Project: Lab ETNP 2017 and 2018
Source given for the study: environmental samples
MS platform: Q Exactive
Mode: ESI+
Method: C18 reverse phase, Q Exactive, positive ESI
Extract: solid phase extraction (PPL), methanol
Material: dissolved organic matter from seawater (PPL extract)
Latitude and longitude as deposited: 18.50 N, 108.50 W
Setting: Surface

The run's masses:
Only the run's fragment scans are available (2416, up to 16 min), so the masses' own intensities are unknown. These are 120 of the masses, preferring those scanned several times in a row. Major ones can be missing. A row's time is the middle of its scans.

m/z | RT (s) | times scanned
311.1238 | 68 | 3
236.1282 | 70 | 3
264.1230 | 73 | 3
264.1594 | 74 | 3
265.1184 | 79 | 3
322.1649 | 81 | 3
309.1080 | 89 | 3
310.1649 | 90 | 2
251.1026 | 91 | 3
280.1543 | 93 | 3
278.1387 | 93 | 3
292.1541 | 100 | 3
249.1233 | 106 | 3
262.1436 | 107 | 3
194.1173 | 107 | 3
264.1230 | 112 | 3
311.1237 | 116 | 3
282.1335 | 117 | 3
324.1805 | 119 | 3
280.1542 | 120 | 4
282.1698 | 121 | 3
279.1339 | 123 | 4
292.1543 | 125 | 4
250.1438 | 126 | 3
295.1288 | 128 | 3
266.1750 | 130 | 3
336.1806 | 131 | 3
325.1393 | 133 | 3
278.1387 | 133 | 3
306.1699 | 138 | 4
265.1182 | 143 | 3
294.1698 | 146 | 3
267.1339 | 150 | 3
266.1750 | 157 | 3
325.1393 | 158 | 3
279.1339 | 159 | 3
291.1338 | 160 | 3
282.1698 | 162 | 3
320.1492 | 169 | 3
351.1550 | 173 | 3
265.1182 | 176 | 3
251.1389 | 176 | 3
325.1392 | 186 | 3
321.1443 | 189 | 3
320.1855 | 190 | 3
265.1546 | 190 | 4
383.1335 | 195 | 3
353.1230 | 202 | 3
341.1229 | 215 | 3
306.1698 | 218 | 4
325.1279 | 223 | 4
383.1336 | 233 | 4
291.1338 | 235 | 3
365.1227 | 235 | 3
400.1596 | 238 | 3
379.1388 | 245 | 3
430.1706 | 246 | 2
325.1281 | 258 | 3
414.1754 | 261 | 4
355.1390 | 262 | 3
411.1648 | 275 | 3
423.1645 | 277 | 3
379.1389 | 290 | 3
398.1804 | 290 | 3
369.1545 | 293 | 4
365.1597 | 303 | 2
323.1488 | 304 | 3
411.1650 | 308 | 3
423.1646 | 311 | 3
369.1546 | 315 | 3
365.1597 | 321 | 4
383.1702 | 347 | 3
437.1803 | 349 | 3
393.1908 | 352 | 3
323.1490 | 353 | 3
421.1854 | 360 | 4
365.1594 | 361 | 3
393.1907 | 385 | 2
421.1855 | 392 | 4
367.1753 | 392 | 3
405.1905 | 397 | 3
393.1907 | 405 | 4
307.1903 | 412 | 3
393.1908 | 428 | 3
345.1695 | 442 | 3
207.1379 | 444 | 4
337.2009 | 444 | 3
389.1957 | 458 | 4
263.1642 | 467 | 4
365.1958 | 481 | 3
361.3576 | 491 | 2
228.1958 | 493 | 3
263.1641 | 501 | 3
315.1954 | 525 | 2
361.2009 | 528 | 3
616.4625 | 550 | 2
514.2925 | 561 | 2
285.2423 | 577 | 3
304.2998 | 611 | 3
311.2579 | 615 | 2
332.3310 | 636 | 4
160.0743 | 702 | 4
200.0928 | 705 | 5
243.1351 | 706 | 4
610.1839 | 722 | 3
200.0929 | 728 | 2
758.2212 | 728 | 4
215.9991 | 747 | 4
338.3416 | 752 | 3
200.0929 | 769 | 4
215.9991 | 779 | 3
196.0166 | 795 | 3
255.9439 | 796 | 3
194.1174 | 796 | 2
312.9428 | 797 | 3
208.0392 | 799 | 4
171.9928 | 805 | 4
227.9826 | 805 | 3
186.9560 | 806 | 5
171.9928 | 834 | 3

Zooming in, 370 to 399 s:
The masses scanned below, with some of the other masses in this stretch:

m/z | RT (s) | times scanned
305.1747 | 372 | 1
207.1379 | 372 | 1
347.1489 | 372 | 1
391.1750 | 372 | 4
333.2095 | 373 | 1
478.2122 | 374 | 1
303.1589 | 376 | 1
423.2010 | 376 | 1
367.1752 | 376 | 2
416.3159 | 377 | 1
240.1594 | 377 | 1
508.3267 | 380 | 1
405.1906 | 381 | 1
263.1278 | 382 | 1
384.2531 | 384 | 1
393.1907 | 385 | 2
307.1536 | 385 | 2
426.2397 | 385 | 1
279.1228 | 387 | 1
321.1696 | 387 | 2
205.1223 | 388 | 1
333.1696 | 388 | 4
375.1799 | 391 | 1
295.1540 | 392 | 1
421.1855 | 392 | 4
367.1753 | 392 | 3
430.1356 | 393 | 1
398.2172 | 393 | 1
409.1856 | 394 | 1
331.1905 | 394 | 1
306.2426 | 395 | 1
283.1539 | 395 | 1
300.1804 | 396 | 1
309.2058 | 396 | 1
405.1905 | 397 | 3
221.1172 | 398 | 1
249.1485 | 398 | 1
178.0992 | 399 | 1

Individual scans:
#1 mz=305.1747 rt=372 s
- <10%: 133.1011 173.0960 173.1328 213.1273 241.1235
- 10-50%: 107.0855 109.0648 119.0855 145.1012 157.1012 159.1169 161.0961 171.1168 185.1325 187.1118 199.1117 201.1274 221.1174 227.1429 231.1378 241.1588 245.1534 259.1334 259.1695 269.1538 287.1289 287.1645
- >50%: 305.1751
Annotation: Ion formula C18H25O4+; adduct and structure open.
Peak formulas, by exact mass: 305.1751 C18H25O4+ precursor; 287.1645 C18H23O3+; 269.1538 C18H21O2+; 259.1695 C17H23O2+; 259.1334 C16H19O3+; 245.1534 C16H21O2+; 241.1588 C17H21O+; 231.1378 C15H19O2+; 227.1429 C16H19O+; 221.1174 C13H17O3+; 213.1273 C15H17O+; 201.1274 C14H17O+; 199.1117 C14H15O+; 187.1118 C13H15O+; 185.1325 C14H17+; 173.1328 C13H17+; 173.0960 C12H13O+; 171.1168 C13H15+; 161.0961 C11H13O+; 159.1169 C12H15+; 157.1012 C12H13+; 119.0855 C9H11+; 109.0648 C7H9O+; 107.0855 C8H11+

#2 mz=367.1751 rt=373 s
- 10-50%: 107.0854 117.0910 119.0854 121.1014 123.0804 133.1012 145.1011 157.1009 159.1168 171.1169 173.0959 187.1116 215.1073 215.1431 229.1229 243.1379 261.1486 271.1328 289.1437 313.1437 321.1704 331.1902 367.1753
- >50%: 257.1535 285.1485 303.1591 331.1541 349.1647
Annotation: C19H27O7+; most likely C19H26O7 as [M+H]+. No structure assigned.
Peak formulas, by exact mass: 367.1753 C19H27O7+ precursor; 349.1647 C19H25O6+; 331.1541 C19H23O5+; 321.1704 C18H25O5+; 313.1437 C19H21O4+; 303.1591 C18H23O4+; 289.1437 C17H21O4+; 285.1485 C18H21O3+; 271.1328 C17H19O3+; 261.1486 C16H21O3+; 257.1535 C17H21O2+; 243.1379 C16H19O2+; 229.1229 C15H17O2+; 215.1431 C15H19O+; 215.1073 C14H15O2+; 187.1116 C13H15O+; 173.0959 C12H13O+; 171.1169 C13H15+; 159.1168 C12H15+; 157.1009 C12H13+; 123.0804 C8H11O+; 121.1014 C9H13+; 119.0854 C9H11+; 117.0910 C6H13O2+; 107.0854 C8H11+

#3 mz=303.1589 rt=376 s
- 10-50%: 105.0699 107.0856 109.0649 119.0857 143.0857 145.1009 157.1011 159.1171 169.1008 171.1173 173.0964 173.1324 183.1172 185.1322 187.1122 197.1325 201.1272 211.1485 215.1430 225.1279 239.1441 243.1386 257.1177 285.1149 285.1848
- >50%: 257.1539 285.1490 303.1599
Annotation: Ion formula C18H23O4+; adduct and structure open.
Peak formulas, by exact mass: 303.1599 C18H23O4+ precursor; 285.1490 C18H21O3+; 257.1539 C17H21O2+; 257.1177 C16H17O3+; 243.1386 C16H19O2+; 225.1279 C16H17O+; 215.1430 C15H19O+; 211.1485 C16H19+; 201.1272 C14H17O+; 197.1325 C15H17+; 187.1122 C13H15O+; 185.1322 C14H17+; 183.1172 C14H15+; 173.1324 C13H17+; 173.0964 C12H13O+; 171.1173 C13H15+; 169.1008 C13H13+; 159.1171 C12H15+; 157.1011 C12H13+; 143.0857 C11H11+; 119.0857 C9H11+; 109.0649 C7H9O+; 107.0856 C8H11+; 105.0699 C8H9+

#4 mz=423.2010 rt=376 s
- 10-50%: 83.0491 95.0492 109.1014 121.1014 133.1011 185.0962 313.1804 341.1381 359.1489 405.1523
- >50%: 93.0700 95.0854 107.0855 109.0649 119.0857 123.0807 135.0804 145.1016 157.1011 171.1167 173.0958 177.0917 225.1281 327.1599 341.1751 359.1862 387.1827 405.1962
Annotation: Ion formula C22H31O8+; adduct and structure open. This ion alone may not settle the call.
Peak formulas, by exact mass: 359.1862 C21H27O5+; 359.1489 C20H23O6+; 341.1751 C21H25O4+; 341.1381 C20H21O5+; 327.1599 C20H23O4+; 313.1804 C20H25O3+; 225.1281 C16H17O+; 185.0962 C13H13O+; 177.0917 C11H13O2+; 173.0958 C12H13O+; 171.1167 C13H15+; 157.1011 C12H13+; 135.0804 C9H11O+; 123.0807 C8H11O+; 121.1014 C9H13+; 119.0857 C9H11+; 109.1014 C8H13+; 109.0649 C7H9O+; 107.0855 C8H11+; 95.0854 C7H11+; 95.0492 C6H7O+; 93.0700 C7H9+; 83.0491 C5H7O+

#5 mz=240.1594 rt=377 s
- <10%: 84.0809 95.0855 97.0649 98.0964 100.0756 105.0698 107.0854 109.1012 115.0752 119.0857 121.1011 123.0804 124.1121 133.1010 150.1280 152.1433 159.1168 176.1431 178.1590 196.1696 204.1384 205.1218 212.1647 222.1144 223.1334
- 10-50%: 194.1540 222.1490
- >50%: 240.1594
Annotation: Ion formula C13H22NO3+; adduct and structure open.
Peak formulas, by exact mass: 240.1594 C13H22NO3+ precursor; 223.1334 C13H19O3+; 222.1490 C13H20NO2+; 212.1647 C12H22NO2+; 205.1218 C13H17O2+; 204.1384 C13H18NO+; 196.1696 C12H22NO+; 194.1540 C12H20NO+; 178.1590 C12H20N+; 176.1431 C12H18N+; 159.1168 C12H15+; 152.1433 C10H18N+; 150.1280 C10H16N+; 124.1121 C8H14N+; 123.0804 C8H11O+; 121.1011 C9H13+; 119.0857 C9H11+; 115.0752 C6H11O2+; 109.1012 C8H13+; 107.0854 C8H11+; 105.0698 C8H9+; 100.0756 C5H10NO+; 98.0964 C6H12N+; 97.0649 C6H9O+; 95.0855 C7H11+; 84.0809 C5H10N+

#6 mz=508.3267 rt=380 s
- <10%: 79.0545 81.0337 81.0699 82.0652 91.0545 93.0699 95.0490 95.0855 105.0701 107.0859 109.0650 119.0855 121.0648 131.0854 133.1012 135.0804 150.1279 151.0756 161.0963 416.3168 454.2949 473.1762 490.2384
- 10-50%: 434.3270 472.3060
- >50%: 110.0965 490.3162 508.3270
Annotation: Ion formula C28H46NO7+; adduct and structure open.
Peak formulas, by exact mass: 508.3270 C28H46NO7+ precursor; 490.3162 C28H44NO6+; 472.3060 C28H42NO5+; 434.3270 C26H44NO4+; 416.3168 C26H42NO3+; 110.0965 C7H12N+; 109.0650 C7H9O+; 105.0701 C8H9+; 93.0699 C7H9+; 81.0699 C6H9+

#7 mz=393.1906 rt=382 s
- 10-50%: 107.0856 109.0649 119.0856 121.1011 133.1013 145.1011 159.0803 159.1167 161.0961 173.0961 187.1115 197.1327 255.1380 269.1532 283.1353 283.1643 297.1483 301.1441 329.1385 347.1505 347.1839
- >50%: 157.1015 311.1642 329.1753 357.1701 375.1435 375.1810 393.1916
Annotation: C21H29O7+; most likely C21H28O7 as [M+H]+. No structure assigned. Class: Prenol lipids.
Peak formulas, by exact mass: 393.1916 C21H29O7+ precursor; 375.1810 C21H27O6+; 357.1701 C21H25O5+; 329.1753 C20H25O4+; 329.1385 C19H21O5+; 311.1642 C20H23O3+; 301.1441 C18H21O4+; 297.1483 C19H21O3+; 269.1532 C18H21O2+; 255.1380 C17H19O2+; 197.1327 C15H17+; 187.1115 C13H15O+; 173.0961 C12H13O+; 161.0961 C11H13O+; 159.1167 C12H15+; 159.0803 C11H11O+; 157.1015 C12H13+; 121.1011 C9H13+; 119.0856 C9H11+; 109.0649 C7H9O+; 107.0856 C8H11+

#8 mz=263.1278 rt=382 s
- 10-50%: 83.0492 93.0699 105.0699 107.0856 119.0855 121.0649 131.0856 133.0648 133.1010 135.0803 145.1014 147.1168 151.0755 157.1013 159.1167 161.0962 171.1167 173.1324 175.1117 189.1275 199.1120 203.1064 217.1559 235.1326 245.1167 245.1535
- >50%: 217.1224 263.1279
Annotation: Ion formula C15H19O4+; adduct and structure open.
Peak formulas, by exact mass: 263.1279 C15H19O4+ precursor; 245.1167 C15H17O3+; 235.1326 C14H19O3+; 217.1224 C14H17O2+; 203.1064 C13H15O2+; 199.1120 C14H15O+; 189.1275 C13H17O+; 175.1117 C12H15O+; 173.1324 C13H17+; 171.1167 C13H15+; 161.0962 C11H13O+; 159.1167 C12H15+; 157.1013 C12H13+; 151.0755 C9H11O2+; 147.1168 C11H15+; 135.0803 C9H11O+; 133.0648 C9H9O+; 131.0856 C10H11+; 121.0649 C8H9O+; 119.0855 C9H11+; 107.0856 C8H11+; 105.0699 C8H9+; 93.0699 C7H9+; 83.0492 C5H7O+

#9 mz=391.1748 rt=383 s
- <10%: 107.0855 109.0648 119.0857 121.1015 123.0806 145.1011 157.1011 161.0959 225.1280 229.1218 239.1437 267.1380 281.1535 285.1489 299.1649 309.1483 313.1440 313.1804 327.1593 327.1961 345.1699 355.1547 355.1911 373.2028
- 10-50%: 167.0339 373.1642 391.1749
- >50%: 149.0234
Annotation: Ion formula C21H27O7+; adduct and structure open.
Peak formulas, by exact mass: 391.1749 C21H27O7+ precursor; 373.1642 C21H25O6+; 355.1547 C21H23O5+; 345.1699 C20H25O5+; 327.1593 C20H23O4+; 313.1440 C19H21O4+; 309.1483 C20H21O3+; 299.1649 C19H23O3+; 285.1489 C18H21O3+; 281.1535 C19H21O2+; 267.1380 C18H19O2+; 239.1437 C17H19O+; 225.1280 C16H17O+; 167.0339 C8H7O4+; 161.0959 C11H13O+; 157.1011 C12H13+; 149.0234 C8H5O3+; 123.0806 C8H11O+; 121.1015 C9H13+; 119.0857 C9H11+; 107.0855 C8H11+

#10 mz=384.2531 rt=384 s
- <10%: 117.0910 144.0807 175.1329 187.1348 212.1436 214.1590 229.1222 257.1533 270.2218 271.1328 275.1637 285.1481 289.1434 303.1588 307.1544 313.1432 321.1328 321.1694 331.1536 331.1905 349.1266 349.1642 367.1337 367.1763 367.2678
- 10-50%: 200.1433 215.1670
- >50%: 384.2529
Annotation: Ion formula C24H34NO3+; adduct and structure open.
Peak formulas, by exact mass: 384.2529 C24H34NO3+ precursor; 285.1481 C18H21O3+; 275.1637 C17H23O3+; 271.1328 C17H19O3+; 270.2218 C19H28N+; 257.1533 C17H21O2+; 229.1222 C15H17O2+; 215.1670 C15H21N+•; 214.1590 C15H20N+; 212.1436 C15H18N+; 200.1433 C14H18N+; 175.1329 C9H19O3+; 144.0807 C10H10N+; 117.0910 C6H13O2+

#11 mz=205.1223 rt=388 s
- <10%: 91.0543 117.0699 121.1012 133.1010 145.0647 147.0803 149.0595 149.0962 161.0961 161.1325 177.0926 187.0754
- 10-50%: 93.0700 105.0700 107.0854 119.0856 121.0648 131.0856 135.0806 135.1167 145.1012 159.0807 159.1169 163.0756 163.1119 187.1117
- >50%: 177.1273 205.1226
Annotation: Ion formula C13H17O2+; adduct and structure open.
Peak formulas, by exact mass: 205.1226 C13H17O2+ precursor; 187.1117 C13H15O+; 177.1273 C12H17O+; 163.1119 C11H15O+; 163.0756 C10H11O2+; 161.1325 C12H17+; 161.0961 C11H13O+; 159.1169 C12H15+; 159.0807 C11H11O+; 149.0962 C10H13O+; 149.0595 C9H9O2+; 147.0803 C10H11O+; 145.0647 C10H9O+; 135.1167 C10H15+; 135.0806 C9H11O+; 131.0856 C10H11+; 121.1012 C9H13+; 121.0648 C8H9O+; 119.0856 C9H11+; 117.0699 C9H9+; 107.0854 C8H11+; 105.0700 C8H9+; 93.0700 C7H9+; 91.0543 C7H7+

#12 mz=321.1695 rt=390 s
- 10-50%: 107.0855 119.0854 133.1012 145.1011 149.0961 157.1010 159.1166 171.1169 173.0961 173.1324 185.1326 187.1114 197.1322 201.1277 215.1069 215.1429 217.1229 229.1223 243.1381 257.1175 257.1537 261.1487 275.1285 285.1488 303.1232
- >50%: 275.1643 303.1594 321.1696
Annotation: Ion formula C18H25O5+; adduct and structure open.
Peak formulas, by exact mass: 321.1696 C18H25O5+ precursor; 303.1594 C18H23O4+; 285.1488 C18H21O3+; 275.1643 C17H23O3+; 275.1285 C16H19O4+; 261.1487 C16H21O3+; 257.1537 C17H21O2+; 257.1175 C16H17O3+; 243.1381 C16H19O2+; 229.1223 C15H17O2+; 217.1229 C14H17O2+; 215.1429 C15H19O+; 215.1069 C14H15O2+; 201.1277 C14H17O+; 197.1322 C15H17+; 187.1114 C13H15O+; 185.1326 C14H17+; 173.1324 C13H17+; 173.0961 C12H13O+; 171.1169 C13H15+; 159.1166 C12H15+; 157.1010 C12H13+; 149.0961 C10H13O+; 119.0854 C9H11+; 107.0855 C8H11+

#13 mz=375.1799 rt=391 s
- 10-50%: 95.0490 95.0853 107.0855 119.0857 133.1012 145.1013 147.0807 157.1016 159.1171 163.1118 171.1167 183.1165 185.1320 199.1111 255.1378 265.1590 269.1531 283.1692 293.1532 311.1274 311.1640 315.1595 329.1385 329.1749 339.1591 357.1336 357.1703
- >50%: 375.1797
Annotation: Ion formula C21H27O6+; adduct and structure open.
Peak formulas, by exact mass: 375.1797 C21H27O6+ precursor; 357.1703 C21H25O5+; 339.1591 C21H23O4+; 329.1749 C20H25O4+; 329.1385 C19H21O5+; 315.1595 C19H23O4+; 311.1640 C20H23O3+; 311.1274 C19H19O4+; 293.1532 C20H21O2+; 283.1692 C19H23O2+; 269.1531 C18H21O2+; 265.1590 C19H21O+; 255.1378 C17H19O2+; 199.1111 C14H15O+; 185.1320 C14H17+; 183.1165 C14H15+; 171.1167 C13H15+; 163.1118 C11H15O+; 159.1171 C12H15+; 157.1016 C12H13+; 147.0807 C10H11O+; 119.0857 C9H11+; 107.0855 C8H11+; 95.0853 C7H11+; 95.0490 C6H7O+

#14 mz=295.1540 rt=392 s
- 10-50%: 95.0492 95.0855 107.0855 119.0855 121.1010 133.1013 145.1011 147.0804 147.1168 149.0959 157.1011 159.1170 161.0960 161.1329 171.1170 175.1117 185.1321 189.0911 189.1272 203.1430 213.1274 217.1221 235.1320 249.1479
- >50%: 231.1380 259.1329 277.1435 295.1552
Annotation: C16H23O5+; most likely C16H22O5 as [M+H]+. No structure assigned.
Peak formulas, by exact mass: 295.1552 C16H23O5+ precursor; 277.1435 C16H21O4+; 259.1329 C16H19O3+; 249.1479 C15H21O3+; 235.1320 C14H19O3+; 231.1380 C15H19O2+; 217.1221 C14H17O2+; 213.1274 C15H17O+; 203.1430 C14H19O+; 189.1272 C13H17O+; 189.0911 C12H13O2+; 185.1321 C14H17+; 175.1117 C12H15O+; 171.1170 C13H15+; 161.1329 C12H17+; 161.0960 C11H13O+; 159.1170 C12H15+; 157.1011 C12H13+; 149.0959 C10H13O+; 147.1168 C11H15+; 147.0804 C10H11O+; 121.1010 C9H13+; 119.0855 C9H11+; 107.0855 C8H11+; 95.0855 C7H11+; 95.0492 C6H7O+

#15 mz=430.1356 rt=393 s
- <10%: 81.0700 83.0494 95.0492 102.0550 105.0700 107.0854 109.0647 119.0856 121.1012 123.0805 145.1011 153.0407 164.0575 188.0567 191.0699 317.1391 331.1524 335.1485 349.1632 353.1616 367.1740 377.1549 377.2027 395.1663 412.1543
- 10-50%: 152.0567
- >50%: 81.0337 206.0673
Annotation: Small ions: 81.0337 C5H5O+.

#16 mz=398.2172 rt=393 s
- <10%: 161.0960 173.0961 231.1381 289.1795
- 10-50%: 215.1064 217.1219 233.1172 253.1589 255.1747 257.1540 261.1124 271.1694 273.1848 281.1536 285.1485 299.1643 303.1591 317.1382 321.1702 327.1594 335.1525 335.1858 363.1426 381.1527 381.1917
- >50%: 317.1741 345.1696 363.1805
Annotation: C20H32NO7+; most likely C20H28O7 as [M+NH4]+. No structure assigned.
Peak formulas, by exact mass: 381.1917 C20H29O7+; 363.1805 C20H27O6+; 345.1696 C20H25O5+; 335.1858 C19H27O5+; 327.1594 C20H23O4+; 321.1702 C18H25O5+; 317.1741 C19H25O4+; 317.1382 C18H21O5+; 303.1591 C18H23O4+; 299.1643 C19H23O3+; 289.1795 C18H25O3+; 285.1485 C18H21O3+; 281.1536 C19H21O2+; 273.1848 C18H25O2+; 271.1694 C18H23O2+; 257.1540 C17H21O2+; 255.1747 C18H23O+; 253.1589 C18H21O+; 233.1172 C14H17O3+; 231.1381 C15H19O2+; 217.1219 C14H17O2+; 215.1064 C14H15O2+; 173.0961 C12H13O+; 161.0960 C11H13O+

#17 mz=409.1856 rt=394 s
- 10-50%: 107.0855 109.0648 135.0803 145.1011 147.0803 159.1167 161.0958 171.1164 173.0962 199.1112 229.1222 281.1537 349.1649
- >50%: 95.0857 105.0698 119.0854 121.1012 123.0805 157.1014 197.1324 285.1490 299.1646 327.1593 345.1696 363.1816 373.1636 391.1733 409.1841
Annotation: C21H29O8+; most likely C21H28O8 as [M+H]+. No structure assigned. Class: Prenol lipids.
Peak formulas, by exact mass: 409.1841 C21H29O8+ precursor; 373.1636 C21H25O6+; 349.1649 C19H25O6+; 345.1696 C20H25O5+; 327.1593 C20H23O4+; 299.1646 C19H23O3+; 285.1490 C18H21O3+; 281.1537 C19H21O2+; 229.1222 C15H17O2+; 199.1112 C14H15O+; 197.1324 C15H17+; 173.0962 C12H13O+; 171.1164 C13H15+; 161.0958 C11H13O+; 159.1167 C12H15+; 157.1014 C12H13+; 147.0803 C10H11O+; 135.0803 C9H11O+; 123.0805 C8H11O+; 121.1012 C9H13+; 119.0854 C9H11+; 109.0648 C7H9O+; 107.0855 C8H11+; 105.0698 C8H9+; 95.0857 C7H11+

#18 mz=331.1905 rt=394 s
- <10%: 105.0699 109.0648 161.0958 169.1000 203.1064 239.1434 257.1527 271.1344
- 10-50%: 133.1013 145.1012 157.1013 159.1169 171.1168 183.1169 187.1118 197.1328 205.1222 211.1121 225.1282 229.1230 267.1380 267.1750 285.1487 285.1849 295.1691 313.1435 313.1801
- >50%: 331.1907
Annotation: Ion formula C20H27O4+; adduct and structure open.
Peak formulas, by exact mass: 331.1907 C20H27O4+ precursor; 313.1801 C20H25O3+; 295.1691 C20H23O2+; 285.1849 C19H25O2+; 285.1487 C18H21O3+; 267.1750 C19H23O+; 267.1380 C18H19O2+; 257.1527 C17H21O2+; 239.1434 C17H19O+; 229.1230 C15H17O2+; 225.1282 C16H17O+; 211.1121 C15H15O+; 205.1222 C13H17O2+; 203.1064 C13H15O2+; 197.1328 C15H17+; 187.1118 C13H15O+; 183.1169 C14H15+; 171.1168 C13H15+; 161.0958 C11H13O+; 159.1169 C12H15+; 157.1013 C12H13+; 109.0648 C7H9O+; 105.0699 C8H9+

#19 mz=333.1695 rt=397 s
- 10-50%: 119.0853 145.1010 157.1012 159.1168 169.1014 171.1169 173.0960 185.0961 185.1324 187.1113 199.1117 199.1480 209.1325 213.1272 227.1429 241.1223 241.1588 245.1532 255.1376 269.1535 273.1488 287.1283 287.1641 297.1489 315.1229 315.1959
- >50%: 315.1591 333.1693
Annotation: Ion formula C19H25O5+; adduct and structure open.
Peak formulas, by exact mass: 333.1693 C19H25O5+ precursor; 315.1591 C19H23O4+; 297.1489 C19H21O3+; 287.1641 C18H23O3+; 287.1283 C17H19O4+; 273.1488 C17H21O3+; 269.1535 C18H21O2+; 255.1376 C17H19O2+; 245.1532 C16H21O2+; 241.1588 C17H21O+; 241.1223 C16H17O2+; 227.1429 C16H19O+; 213.1272 C15H17O+; 209.1325 C16H17+; 199.1480 C15H19+; 199.1117 C14H15O+; 187.1113 C13H15O+; 185.1324 C14H17+; 185.0961 C13H13O+; 173.0960 C12H13O+; 171.1169 C13H15+; 169.1014 C13H13+; 159.1168 C12H15+; 157.1012 C12H13+; 119.0853 C9H11+

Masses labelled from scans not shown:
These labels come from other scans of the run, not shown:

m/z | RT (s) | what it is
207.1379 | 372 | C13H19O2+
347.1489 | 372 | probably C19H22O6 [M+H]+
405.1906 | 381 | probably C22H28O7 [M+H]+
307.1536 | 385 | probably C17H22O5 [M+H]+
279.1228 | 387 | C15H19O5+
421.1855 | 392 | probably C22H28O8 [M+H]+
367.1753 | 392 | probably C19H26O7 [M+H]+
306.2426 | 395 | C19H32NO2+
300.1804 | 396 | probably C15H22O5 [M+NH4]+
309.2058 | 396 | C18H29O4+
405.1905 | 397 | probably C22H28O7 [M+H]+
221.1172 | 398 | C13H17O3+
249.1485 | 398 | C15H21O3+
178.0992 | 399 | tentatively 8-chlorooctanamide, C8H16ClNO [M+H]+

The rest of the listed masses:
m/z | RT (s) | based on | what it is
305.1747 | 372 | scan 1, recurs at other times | C18H25O4+ (perhaps background, or a peak's tail)
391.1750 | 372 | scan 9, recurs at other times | C21H27O7+ (perhaps background, or a peak's tail)
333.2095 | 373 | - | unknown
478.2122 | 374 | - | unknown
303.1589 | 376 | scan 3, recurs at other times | C18H23O4+ (perhaps background, or a peak's tail)
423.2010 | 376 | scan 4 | probably C22H31O8+
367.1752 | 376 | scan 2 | probably C19H26O7 [M+H]+
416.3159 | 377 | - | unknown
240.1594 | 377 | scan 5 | C13H22NO3+
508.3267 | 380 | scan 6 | C28H46NO7+
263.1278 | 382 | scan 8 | C15H19O4+
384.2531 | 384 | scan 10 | C24H34NO3+
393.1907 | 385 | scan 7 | probably C21H28O7 [M+H]+
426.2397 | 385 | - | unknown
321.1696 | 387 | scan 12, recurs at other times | C18H25O5+ (perhaps background, or a peak's tail)
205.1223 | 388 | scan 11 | C13H17O2+
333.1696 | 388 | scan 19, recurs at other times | C19H25O5+ (perhaps background, or a peak's tail)
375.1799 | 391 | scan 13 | C21H27O6+
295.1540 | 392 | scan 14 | probably C16H22O5 [M+H]+
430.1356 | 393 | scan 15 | unknown
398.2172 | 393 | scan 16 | probably C20H28O7 [M+NH4]+
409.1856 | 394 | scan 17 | probably C21H28O8 [M+H]+
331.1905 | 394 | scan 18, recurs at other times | C20H27O4+ (perhaps background, or a peak's tail)
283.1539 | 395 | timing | probably [M+H]+ of the molecule that gives 300.1804 (C15H22O5)

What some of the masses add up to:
- At 396 s, 2 masses probably come from one molecule, C15H22O5: 300.1804 [M+NH4]+ and 283.1539 [M+H]+.